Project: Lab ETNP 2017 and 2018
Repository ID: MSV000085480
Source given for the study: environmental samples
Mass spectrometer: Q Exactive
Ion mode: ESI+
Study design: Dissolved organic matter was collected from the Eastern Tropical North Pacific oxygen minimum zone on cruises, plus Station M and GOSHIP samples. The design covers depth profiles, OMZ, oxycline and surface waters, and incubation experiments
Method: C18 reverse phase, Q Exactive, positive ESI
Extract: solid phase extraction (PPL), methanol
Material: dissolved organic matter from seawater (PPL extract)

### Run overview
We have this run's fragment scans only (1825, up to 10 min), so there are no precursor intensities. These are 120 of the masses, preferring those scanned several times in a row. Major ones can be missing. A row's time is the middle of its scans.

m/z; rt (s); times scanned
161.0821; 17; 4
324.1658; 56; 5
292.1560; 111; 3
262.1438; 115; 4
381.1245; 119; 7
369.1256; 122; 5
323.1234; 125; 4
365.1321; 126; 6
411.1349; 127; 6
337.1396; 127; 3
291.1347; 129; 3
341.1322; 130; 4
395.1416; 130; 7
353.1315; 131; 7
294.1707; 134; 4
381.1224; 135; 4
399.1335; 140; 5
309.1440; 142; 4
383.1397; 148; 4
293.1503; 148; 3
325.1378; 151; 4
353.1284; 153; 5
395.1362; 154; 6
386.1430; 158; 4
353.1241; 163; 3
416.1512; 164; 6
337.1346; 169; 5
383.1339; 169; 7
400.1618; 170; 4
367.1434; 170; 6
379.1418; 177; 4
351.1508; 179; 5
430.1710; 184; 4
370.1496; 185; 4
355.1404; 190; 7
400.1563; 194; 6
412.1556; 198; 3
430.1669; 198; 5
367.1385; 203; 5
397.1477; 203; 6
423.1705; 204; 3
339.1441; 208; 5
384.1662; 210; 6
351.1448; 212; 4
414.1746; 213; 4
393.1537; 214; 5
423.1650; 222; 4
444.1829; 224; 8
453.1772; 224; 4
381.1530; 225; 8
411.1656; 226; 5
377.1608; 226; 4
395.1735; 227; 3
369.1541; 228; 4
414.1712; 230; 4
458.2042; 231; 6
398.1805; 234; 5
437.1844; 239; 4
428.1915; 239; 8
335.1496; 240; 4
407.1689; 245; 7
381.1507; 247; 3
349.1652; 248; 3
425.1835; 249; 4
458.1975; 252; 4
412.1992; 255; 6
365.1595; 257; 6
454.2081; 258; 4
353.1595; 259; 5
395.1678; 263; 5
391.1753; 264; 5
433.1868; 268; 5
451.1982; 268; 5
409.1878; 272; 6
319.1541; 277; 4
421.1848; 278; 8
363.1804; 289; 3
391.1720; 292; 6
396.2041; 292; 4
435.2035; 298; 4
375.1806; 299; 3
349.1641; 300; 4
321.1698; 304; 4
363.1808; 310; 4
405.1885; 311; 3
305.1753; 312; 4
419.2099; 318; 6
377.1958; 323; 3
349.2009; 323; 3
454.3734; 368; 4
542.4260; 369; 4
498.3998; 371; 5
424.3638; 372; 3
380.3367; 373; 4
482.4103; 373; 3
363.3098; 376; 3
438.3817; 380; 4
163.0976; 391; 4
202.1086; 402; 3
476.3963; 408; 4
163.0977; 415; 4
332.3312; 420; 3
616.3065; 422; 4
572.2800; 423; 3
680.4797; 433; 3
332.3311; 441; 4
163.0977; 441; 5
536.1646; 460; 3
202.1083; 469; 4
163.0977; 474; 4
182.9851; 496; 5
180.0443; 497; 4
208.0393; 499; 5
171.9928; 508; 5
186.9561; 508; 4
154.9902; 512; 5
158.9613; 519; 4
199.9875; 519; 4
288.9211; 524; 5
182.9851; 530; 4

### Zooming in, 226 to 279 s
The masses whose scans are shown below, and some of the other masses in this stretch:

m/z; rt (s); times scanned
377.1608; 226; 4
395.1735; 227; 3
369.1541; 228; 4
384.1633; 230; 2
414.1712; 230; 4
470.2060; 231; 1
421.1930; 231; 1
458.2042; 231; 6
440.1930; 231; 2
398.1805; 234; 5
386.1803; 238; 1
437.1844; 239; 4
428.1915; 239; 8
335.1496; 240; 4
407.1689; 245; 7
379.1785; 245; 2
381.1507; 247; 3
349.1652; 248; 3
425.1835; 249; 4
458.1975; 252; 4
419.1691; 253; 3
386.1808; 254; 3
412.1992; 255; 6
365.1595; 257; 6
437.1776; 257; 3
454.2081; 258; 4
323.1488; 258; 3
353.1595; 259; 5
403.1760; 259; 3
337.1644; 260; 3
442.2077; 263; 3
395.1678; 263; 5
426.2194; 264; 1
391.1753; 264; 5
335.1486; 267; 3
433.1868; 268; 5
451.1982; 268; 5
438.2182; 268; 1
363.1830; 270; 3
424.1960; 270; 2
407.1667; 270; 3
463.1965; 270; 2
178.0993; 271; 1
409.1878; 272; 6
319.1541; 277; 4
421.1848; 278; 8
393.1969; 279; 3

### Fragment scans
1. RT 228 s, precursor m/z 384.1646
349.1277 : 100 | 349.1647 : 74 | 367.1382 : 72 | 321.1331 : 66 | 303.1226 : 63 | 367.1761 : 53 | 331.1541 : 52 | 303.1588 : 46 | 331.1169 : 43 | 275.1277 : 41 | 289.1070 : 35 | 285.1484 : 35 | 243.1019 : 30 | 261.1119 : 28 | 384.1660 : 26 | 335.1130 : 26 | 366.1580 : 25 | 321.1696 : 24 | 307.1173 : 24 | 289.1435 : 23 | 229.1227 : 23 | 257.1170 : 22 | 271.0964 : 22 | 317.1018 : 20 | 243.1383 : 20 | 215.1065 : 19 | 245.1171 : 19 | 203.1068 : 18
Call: C18H26NO8+; most likely C18H22O8 as [M+NH4]+. No structure assigned. Estimated probability 0.98.
Annotated peaks: m/z 203.1068 C13H15O2+ | m/z 215.1065 C14H15O2+ | m/z 229.1227 C15H17O2+ | m/z 243.1019 C15H15O3+ | m/z 243.1383 C16H19O2+ | m/z 245.1171 C15H17O3+ | m/z 257.1170 C16H17O3+ | m/z 261.1119 C15H17O4+ | m/z 271.0964 C16H15O4+ | m/z 275.1277 C16H19O4+ | m/z 289.1070 C16H17O5+ | m/z 289.1435 C17H21O4+ | m/z 303.1226 C17H19O5+ | m/z 307.1173 C16H19O6+ | m/z 317.1018 C17H17O6+ | m/z 321.1331 C17H21O6+ | m/z 331.1169 C18H19O6+ | m/z 335.1130 C17H19O7+ | m/z 349.1277 C18H21O7+ | m/z 367.1382 C18H23O8+ | m/z 384.1660 precursor

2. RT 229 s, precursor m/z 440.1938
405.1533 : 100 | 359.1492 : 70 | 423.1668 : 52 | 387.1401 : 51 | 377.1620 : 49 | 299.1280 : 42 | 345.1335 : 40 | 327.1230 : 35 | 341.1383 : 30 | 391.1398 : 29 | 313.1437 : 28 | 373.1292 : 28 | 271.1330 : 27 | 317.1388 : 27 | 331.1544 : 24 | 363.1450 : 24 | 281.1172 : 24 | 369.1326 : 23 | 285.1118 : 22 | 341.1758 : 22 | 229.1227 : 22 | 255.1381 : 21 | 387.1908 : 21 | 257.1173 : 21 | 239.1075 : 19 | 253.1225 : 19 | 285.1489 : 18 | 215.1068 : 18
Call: C21H30NO9+; most likely C21H26O9 as [M+NH4]+. No structure assigned. Estimated probability 0.93.
Annotated peaks: m/z 215.1068 C14H15O2+ | m/z 229.1227 C15H17O2+ | m/z 239.1075 C16H15O2+ | m/z 255.1381 C17H19O2+ | m/z 257.1173 C16H17O3+ | m/z 271.1330 C17H19O3+ | m/z 281.1172 C18H17O3+ | m/z 285.1489 C18H21O3+ | m/z 299.1280 C18H19O4+ | m/z 313.1437 C19H21O4+ | m/z 317.1388 C18H21O5+ | m/z 327.1230 C19H19O5+ | m/z 331.1544 C19H23O5+ | m/z 341.1383 C20H21O5+ | m/z 345.1335 C19H21O6+ | m/z 359.1492 C20H23O6+ | m/z 363.1450 C19H23O7+ | m/z 369.1326 C21H21O6+ | m/z 373.1292 C20H21O7+ | m/z 391.1398 C20H23O8+ | m/z 405.1533 C21H25O8+ | m/z 423.1668 C21H27O9+

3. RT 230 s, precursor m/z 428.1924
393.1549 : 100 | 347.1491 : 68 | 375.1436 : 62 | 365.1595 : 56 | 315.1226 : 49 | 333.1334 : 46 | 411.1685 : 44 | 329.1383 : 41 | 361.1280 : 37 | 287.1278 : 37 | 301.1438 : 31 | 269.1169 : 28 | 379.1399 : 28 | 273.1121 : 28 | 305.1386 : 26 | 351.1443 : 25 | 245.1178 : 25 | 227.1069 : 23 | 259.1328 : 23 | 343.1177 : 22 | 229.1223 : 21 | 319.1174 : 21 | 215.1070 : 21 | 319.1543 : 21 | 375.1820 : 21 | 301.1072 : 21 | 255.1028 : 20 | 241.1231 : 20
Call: C20H30NO9+; most likely C20H26O9 as [M+NH4]+. No structure assigned. Estimated probability 0.98.
Annotated peaks: m/z 215.1070 C14H15O2+ | m/z 227.1069 C15H15O2+ | m/z 229.1223 C15H17O2+ | m/z 245.1178 C15H17O3+ | m/z 259.1328 C16H19O3+ | m/z 269.1169 C17H17O3+ | m/z 287.1278 C17H19O4+ | m/z 301.1072 C17H17O5+ | m/z 301.1438 C18H21O4+ | m/z 305.1386 C17H21O5+ | m/z 315.1226 C18H19O5+ | m/z 319.1174 C17H19O6+ | m/z 319.1543 C18H23O5+ | m/z 329.1383 C19H21O5+ | m/z 333.1334 C18H21O6+ | m/z 343.1177 C19H19O6+ | m/z 347.1491 C19H23O6+ | m/z 351.1443 C18H23O7+ | m/z 361.1280 C19H21O7+ | m/z 365.1595 C19H25O7+ | m/z 375.1436 C20H23O7+ | m/z 379.1399 C19H23O8+ | m/z 393.1549 C20H25O8+

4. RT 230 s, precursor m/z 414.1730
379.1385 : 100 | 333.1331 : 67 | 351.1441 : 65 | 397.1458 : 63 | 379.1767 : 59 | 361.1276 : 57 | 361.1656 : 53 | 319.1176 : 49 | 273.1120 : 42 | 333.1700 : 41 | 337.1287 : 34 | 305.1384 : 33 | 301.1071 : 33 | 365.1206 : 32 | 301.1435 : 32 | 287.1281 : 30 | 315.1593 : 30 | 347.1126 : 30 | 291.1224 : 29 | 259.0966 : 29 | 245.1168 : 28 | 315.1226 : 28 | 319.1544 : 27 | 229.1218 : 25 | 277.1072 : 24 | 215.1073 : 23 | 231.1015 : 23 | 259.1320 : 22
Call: C19H28NO9+; most likely C19H24O9 as [M+NH4]+. No structure assigned. Estimated probability 0.99.
Annotated peaks: m/z 215.1073 C14H15O2+ | m/z 229.1218 C15H17O2+ | m/z 231.1015 C14H15O3+ | m/z 245.1168 C15H17O3+ | m/z 259.1320 C16H19O3+ | m/z 273.1120 C16H17O4+ | m/z 277.1072 C15H17O5+ | m/z 287.1281 C17H19O4+ | m/z 291.1224 C16H19O5+ | m/z 301.1071 C17H17O5+ | m/z 301.1435 C18H21O4+ | m/z 305.1384 C17H21O5+ | m/z 315.1226 C18H19O5+ | m/z 319.1176 C17H19O6+ | m/z 319.1544 C18H23O5+ | m/z 333.1331 C18H21O6+ | m/z 337.1287 C17H21O7+ | m/z 347.1126 C18H19O7+ | m/z 351.1441 C18H23O7+ | m/z 361.1276 C19H21O7+ | m/z 379.1385 C19H23O8+

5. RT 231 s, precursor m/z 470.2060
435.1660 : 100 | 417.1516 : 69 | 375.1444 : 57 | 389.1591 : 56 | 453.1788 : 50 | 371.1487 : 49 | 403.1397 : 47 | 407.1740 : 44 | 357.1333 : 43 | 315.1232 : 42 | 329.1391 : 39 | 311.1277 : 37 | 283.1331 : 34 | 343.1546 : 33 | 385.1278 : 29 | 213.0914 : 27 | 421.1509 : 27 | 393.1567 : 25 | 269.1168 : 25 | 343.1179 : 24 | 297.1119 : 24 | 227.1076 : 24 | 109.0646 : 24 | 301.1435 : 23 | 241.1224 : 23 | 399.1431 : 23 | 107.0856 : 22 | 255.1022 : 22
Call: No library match. Formula: undetermined. Precursor loses NH3 to 453.1788. Small ions: 109.0646 C7H9O+, 107.0856 C8H11+.

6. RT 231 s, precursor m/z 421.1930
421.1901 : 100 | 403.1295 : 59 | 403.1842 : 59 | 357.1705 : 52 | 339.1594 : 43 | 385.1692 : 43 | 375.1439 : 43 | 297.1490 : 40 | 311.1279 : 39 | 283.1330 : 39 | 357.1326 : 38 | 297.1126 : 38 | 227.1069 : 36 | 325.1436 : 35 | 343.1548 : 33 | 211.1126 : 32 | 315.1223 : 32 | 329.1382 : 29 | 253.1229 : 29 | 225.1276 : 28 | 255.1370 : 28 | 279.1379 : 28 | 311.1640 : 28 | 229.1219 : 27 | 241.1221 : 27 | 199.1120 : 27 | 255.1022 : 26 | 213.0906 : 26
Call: Reads as calcium adduct ion (CaC18H36NO5Cl+). Estimated probability 0.56.

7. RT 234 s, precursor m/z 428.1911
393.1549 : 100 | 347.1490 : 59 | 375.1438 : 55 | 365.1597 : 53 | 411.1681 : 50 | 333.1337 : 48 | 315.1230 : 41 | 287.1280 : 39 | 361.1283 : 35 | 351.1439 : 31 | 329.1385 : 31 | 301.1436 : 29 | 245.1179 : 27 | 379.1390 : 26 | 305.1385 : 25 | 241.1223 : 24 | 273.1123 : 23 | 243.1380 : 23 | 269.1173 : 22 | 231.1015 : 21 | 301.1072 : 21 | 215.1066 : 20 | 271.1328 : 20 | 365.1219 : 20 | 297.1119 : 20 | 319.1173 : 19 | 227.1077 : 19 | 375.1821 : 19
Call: C20H30NO9+; most likely C20H26O9 as [M+NH4]+. No structure assigned. Estimated probability 0.98.
Annotated peaks: m/z 215.1066 C14H15O2+ | m/z 231.1015 C14H15O3+ | m/z 243.1380 C16H19O2+ | m/z 245.1179 C15H17O3+ | m/z 269.1173 C17H17O3+ | m/z 271.1328 C17H19O3+ | m/z 287.1280 C17H19O4+ | m/z 297.1119 C18H17O4+ | m/z 301.1072 C17H17O5+ | m/z 301.1436 C18H21O4+ | m/z 305.1385 C17H21O5+ | m/z 315.1230 C18H19O5+ | m/z 319.1173 C17H19O6+ | m/z 329.1385 C19H21O5+ | m/z 333.1337 C18H21O6+ | m/z 347.1490 C19H23O6+ | m/z 351.1439 C18H23O7+ | m/z 361.1283 C19H21O7+ | m/z 365.1219 C18H21O8+ | m/z 365.1597 C19H25O7+ | m/z 375.1438 C20H23O7+ | m/z 379.1390 C19H23O8+ | m/z 393.1549 C20H25O8+

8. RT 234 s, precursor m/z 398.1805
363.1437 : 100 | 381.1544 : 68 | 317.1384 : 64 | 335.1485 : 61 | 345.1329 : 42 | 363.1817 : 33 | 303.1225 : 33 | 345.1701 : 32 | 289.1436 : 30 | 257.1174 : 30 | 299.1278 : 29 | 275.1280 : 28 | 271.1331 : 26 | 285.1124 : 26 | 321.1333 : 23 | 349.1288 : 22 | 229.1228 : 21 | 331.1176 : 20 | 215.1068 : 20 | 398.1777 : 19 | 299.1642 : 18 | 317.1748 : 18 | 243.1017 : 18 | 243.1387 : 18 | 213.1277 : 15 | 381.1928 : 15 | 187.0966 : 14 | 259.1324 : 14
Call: C19H28NO8+; most likely C19H24O8 as [M+NH4]+. No structure assigned. Estimated probability 0.99.
Annotated peaks: m/z 187.0966 C9H15O4+ | m/z 213.1277 C15H17O+ | m/z 215.1068 C14H15O2+ | m/z 229.1228 C15H17O2+ | m/z 243.1387 C16H19O2+ | m/z 257.1174 C16H17O3+ | m/z 259.1324 C16H19O3+ | m/z 271.1331 C17H19O3+ | m/z 275.1280 C16H19O4+ | m/z 285.1124 C17H17O4+ | m/z 289.1436 C17H21O4+ | m/z 299.1278 C18H19O4+ | m/z 303.1225 C17H19O5+ | m/z 317.1384 C18H21O5+ | m/z 321.1333 C17H21O6+ | m/z 331.1176 C18H19O6+ | m/z 335.1485 C18H23O6+ | m/z 345.1329 C19H21O6+ | m/z 349.1288 C18H21O7+ | m/z 363.1437 C19H23O7+ | m/z 381.1544 C19H25O8+ | m/z 398.1777 precursor

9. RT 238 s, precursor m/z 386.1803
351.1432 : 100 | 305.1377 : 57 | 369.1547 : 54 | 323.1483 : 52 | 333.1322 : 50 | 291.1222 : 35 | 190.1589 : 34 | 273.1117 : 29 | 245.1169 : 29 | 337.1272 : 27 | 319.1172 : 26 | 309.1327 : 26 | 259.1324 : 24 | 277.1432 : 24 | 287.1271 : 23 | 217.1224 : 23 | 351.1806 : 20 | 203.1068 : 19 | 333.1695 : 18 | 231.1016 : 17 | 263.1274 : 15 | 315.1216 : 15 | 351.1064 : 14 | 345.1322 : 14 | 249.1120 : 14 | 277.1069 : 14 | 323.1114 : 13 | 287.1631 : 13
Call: Composition C18H28NO8+; not identified further. Estimated probability 1.00.
Annotated peaks: m/z 190.1589 C13H20N+ | m/z 203.1068 C13H15O2+ | m/z 217.1224 C14H17O2+ | m/z 245.1169 C15H17O3+ | m/z 249.1120 C14H17O4+ | m/z 259.1324 C16H19O3+ | m/z 263.1274 C15H19O4+ | m/z 273.1117 C16H17O4+ | m/z 277.1069 C15H17O5+ | m/z 277.1432 C16H21O4+ | m/z 287.1271 C17H19O4+ | m/z 291.1222 C16H19O5+ | m/z 305.1377 C17H21O5+ | m/z 309.1327 C16H21O6+ | m/z 315.1216 C18H19O5+ | m/z 319.1172 C17H19O6+ | m/z 323.1114 C16H19O7+ | m/z 323.1483 C17H23O6+ | m/z 333.1322 C18H21O6+ | m/z 337.1272 C17H21O7+ | m/z 351.1432 C18H23O7+ | m/z 369.1547 C18H25O8+

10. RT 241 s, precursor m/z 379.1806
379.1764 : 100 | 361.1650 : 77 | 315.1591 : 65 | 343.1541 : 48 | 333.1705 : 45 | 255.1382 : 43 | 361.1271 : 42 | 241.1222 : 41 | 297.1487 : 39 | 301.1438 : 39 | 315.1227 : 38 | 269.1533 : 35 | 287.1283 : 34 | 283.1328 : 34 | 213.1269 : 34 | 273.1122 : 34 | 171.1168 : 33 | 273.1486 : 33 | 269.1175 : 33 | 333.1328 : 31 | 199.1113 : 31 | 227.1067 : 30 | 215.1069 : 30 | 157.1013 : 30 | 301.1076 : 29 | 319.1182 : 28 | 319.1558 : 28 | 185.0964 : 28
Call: Reads as calcium adduct ion (CaC16H34NO4Cl+). Estimated probability 0.55.

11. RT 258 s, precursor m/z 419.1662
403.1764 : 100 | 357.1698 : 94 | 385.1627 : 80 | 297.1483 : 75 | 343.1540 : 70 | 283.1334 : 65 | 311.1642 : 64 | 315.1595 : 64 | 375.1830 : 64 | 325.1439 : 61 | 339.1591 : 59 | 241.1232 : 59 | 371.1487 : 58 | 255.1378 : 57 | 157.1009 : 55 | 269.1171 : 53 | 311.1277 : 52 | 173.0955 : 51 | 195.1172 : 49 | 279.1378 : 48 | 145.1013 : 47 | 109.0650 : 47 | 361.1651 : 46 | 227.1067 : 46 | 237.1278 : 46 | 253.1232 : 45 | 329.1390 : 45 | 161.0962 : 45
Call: Reads as calcium adduct ion (CaC16H31N2O8+). Estimated probability 0.70.

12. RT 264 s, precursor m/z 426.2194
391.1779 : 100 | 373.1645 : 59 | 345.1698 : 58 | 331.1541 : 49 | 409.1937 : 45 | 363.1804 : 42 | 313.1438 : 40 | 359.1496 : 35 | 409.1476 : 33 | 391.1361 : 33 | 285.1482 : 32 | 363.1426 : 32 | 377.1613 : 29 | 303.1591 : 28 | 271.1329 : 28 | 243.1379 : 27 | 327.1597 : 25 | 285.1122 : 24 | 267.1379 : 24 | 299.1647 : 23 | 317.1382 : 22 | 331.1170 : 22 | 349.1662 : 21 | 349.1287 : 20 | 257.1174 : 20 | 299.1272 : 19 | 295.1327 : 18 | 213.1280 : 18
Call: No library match. Formula: undetermined. Precursor loses NH3 to 409.1937.

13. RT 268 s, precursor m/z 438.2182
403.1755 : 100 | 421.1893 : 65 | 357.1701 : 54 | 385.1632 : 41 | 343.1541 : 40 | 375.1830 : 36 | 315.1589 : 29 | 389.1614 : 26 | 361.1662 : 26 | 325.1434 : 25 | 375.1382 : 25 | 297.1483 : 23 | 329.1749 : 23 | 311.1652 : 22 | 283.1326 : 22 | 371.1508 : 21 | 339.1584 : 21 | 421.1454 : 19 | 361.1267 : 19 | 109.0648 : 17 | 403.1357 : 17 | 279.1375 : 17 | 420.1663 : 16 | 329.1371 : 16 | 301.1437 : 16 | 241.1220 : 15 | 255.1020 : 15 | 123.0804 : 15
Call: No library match. Formula: undetermined. Small ions: 123.0804 C8H11O+, 109.0648 C7H9O+.

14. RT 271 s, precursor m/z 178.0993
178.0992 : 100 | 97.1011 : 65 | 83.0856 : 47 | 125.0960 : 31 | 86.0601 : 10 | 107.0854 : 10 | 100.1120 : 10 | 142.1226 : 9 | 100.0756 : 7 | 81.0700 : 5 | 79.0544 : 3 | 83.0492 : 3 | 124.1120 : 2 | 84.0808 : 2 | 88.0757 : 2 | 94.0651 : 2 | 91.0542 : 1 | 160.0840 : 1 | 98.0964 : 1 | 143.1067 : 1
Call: Tentatively 8-chlorooctanamide, NC(=O)CCCCCCCCl (C8H16ClNO, [M+H]+). Estimated probability 0.64.
Possible structures for C8H16ClNO [M+H]+ (probability): 8-chlorooctanamide, NC(=O)CCCCCCCCl: 0.64 | none of these: 0.36
Annotated peaks: m/z 79.0544 C6H7+ | m/z 81.0700 C6H9+ | m/z 83.0856 C6H11+ | m/z 86.0601 C4H8NO+ | m/z 97.1011 C7H13+ | m/z 100.0756 C5H10NO+ | m/z 100.1120 C6H14N+ | m/z 142.1226 C8H16NO+ | m/z 178.0992 precursor

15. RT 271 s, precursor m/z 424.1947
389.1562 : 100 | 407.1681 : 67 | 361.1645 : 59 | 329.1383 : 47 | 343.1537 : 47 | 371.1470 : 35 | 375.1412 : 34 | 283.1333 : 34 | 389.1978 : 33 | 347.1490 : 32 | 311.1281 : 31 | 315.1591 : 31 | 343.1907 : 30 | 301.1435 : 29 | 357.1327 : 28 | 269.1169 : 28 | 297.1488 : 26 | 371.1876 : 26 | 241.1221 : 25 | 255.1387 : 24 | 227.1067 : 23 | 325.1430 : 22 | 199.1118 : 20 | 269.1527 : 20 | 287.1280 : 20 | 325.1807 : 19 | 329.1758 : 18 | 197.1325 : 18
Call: C21H30NO8+; most likely C21H26O8 as [M+NH4]+. No structure assigned. Estimated probability 0.94.
Annotated peaks: m/z 197.1325 C15H17+ | m/z 199.1118 C14H15O+ | m/z 227.1067 C15H15O2+ | m/z 241.1221 C16H17O2+ | m/z 255.1387 C17H19O2+ | m/z 269.1527 C18H21O2+ | m/z 283.1333 C18H19O3+ | m/z 287.1280 C17H19O4+ | m/z 297.1488 C19H21O3+ | m/z 301.1435 C18H21O4+ | m/z 311.1281 C19H19O4+ | m/z 315.1591 C19H23O4+ | m/z 325.1430 C20H21O4+ | m/z 329.1383 C19H21O5+ | m/z 329.1758 C20H25O4+ | m/z 343.1537 C20H23O5+ | m/z 347.1490 C19H23O6+ | m/z 357.1327 C20H21O6+ | m/z 361.1645 C20H25O6+

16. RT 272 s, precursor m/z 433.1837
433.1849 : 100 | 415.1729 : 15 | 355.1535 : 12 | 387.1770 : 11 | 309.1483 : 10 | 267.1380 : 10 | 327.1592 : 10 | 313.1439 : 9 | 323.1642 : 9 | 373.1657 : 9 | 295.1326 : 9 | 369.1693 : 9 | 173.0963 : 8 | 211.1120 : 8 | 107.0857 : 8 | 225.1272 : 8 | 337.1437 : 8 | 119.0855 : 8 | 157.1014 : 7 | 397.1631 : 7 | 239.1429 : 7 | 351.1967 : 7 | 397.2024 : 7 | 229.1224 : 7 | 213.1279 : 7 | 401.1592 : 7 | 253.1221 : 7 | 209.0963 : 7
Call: Tentative composition C23H29O8+. A better scan would help confirm this. Estimated probability 0.75.
Possible structures for C23H28O8 [M+H]+ (probability): CC1(C)OC(=O)C=CC2(C)C1CC(=O)C1(C)C2CCC2(C)C(C(=O)O)OC(=O)C3OC321: 0.09 | COC(=O)C1=CCC23CCC(C(C)(C=CC=C(C)C(=O)O)OC2=O)C3(C(=O)OC)CC1: 0.03 | none of these: 0.88
Annotated peaks: m/z 107.0857 C8H11+ | m/z 119.0855 C9H11+ | m/z 157.1014 C12H13+ | m/z 173.0963 C12H13O+ | m/z 209.0963 C15H13O+ | m/z 211.1120 C15H15O+ | m/z 213.1279 C15H17O+ | m/z 225.1272 C16H17O+ | m/z 229.1224 C15H17O2+ | m/z 239.1429 C17H19O+ | m/z 253.1221 C17H17O2+ | m/z 267.1380 C18H19O2+ | m/z 295.1326 C19H19O3+ | m/z 309.1483 C20H21O3+ | m/z 313.1439 C19H21O4+ | m/z 323.1642 C21H23O3+ | m/z 327.1592 C20H23O4+ | m/z 337.1437 C21H21O4+ | m/z 355.1535 C21H23O5+ | m/z 369.1693 C22H25O5+ | m/z 373.1657 C21H25O6+ | m/z 397.1631 C23H25O6+ | m/z 401.1592 C22H25O7+ | m/z 433.1849 precursor

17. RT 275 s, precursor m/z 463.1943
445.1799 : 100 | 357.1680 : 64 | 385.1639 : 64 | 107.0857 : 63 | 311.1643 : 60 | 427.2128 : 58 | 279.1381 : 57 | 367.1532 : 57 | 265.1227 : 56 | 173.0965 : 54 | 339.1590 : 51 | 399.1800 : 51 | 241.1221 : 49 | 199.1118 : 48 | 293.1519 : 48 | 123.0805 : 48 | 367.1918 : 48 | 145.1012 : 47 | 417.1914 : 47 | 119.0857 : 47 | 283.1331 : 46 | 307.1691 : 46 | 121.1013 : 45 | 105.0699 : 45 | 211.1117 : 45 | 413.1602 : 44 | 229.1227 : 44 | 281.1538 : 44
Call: Composition C24H31O9+; not identified further. A better scan would help confirm this. Estimated probability 0.96.
Annotated peaks: m/z 105.0699 C8H9+ | m/z 107.0857 C8H11+ | m/z 119.0857 C9H11+ | m/z 121.1013 C9H13+ | m/z 123.0805 C8H11O+ | m/z 145.1012 C11H13+ | m/z 173.0965 C12H13O+ | m/z 199.1118 C14H15O+ | m/z 211.1117 C15H15O+ | m/z 229.1227 C15H17O2+ | m/z 241.1221 C16H17O2+ | m/z 265.1227 C18H17O2+ | m/z 279.1381 C19H19O2+ | m/z 281.1538 C19H21O2+ | m/z 283.1331 C18H19O3+ | m/z 307.1691 C21H23O2+ | m/z 311.1643 C20H23O3+ | m/z 339.1590 C21H23O4+ | m/z 367.1532 C22H23O5+ | m/z 367.1918 C23H27O4+ | m/z 385.1639 C22H25O6+ | m/z 399.1800 C23H27O6+ | m/z 413.1602 C23H25O7+ | m/z 417.1914 C23H29O7+

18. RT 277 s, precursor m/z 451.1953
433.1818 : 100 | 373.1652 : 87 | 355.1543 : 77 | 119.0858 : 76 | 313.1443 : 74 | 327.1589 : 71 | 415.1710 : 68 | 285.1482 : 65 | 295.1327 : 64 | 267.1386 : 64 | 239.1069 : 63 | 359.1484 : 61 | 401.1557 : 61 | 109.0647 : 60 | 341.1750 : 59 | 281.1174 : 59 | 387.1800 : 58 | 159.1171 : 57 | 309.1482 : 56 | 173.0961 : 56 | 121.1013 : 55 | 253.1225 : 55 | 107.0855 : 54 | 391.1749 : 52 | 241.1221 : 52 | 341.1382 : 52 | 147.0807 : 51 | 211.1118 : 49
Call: C23H31O9+; most likely C23H30O9 as [M+H]+. No structure assigned. Estimated probability 0.84.
Annotated peaks: m/z 107.0855 C8H11+ | m/z 109.0647 C7H9O+ | m/z 119.0858 C9H11+ | m/z 121.1013 C9H13+ | m/z 147.0807 C10H11O+ | m/z 159.1171 C12H15+ | m/z 173.0961 C12H13O+ | m/z 211.1118 C15H15O+ | m/z 239.1069 C16H15O2+ | m/z 241.1221 C16H17O2+ | m/z 253.1225 C17H17O2+ | m/z 267.1386 C18H19O2+ | m/z 285.1482 C18H21O3+ | m/z 309.1482 C20H21O3+ | m/z 313.1443 C19H21O4+ | m/z 327.1589 C20H23O4+ | m/z 341.1382 C20H21O5+ | m/z 341.1750 C21H25O4+ | m/z 355.1543 C21H23O5+ | m/z 359.1484 C20H23O6+ | m/z 373.1652 C21H25O6+ | m/z 387.1800 C22H27O6+ | m/z 391.1749 C21H27O7+

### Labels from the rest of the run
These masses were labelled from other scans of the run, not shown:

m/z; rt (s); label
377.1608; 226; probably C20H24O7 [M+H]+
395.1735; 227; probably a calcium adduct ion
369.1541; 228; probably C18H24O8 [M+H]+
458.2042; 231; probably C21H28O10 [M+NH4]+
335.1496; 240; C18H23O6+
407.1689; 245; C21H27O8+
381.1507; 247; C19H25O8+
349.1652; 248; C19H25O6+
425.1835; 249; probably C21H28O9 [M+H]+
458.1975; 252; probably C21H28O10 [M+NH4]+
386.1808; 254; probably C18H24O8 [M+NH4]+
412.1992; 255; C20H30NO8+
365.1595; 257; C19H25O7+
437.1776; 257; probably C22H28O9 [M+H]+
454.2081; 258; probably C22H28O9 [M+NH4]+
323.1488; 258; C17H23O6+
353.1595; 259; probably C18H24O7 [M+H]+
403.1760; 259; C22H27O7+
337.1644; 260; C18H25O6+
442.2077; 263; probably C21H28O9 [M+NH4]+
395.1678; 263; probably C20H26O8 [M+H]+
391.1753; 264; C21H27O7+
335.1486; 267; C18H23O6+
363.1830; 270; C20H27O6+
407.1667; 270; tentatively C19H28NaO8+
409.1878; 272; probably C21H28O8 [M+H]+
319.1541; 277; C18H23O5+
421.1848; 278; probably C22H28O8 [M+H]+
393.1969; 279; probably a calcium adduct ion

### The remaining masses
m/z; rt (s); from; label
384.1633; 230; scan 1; probably C18H22O8 [M+NH4]+
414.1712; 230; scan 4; probably C19H24O9 [M+NH4]+
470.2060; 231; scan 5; no label
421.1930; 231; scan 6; probably a calcium adduct ion
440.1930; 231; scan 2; probably C21H26O9 [M+NH4]+
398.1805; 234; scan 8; probably C19H24O8 [M+NH4]+
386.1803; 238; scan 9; C18H28NO8+
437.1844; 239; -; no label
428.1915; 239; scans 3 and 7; probably C20H26O9 [M+NH4]+
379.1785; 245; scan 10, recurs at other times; probably a calcium adduct ion (perhaps background, or a peak's tail)
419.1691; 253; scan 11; probably a calcium adduct ion
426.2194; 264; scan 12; no label
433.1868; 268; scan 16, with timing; probably [M+H-H2O]+ of the molecule that gives 451.1982 (C23H30O9)
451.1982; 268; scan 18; probably C23H30O9 [M+H]+
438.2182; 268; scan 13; no label
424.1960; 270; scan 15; probably C21H26O8 [M+NH4]+
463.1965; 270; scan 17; probably C24H31O9+
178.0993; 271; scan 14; tentatively 8-chlorooctanamide, C8H16ClNO [M+H]+

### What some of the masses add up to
- At 268 s, 2 masses probably come from one molecule, C23H30O9: 451.1982 [M+H]+ and 433.1868 [M+H-H2O]+.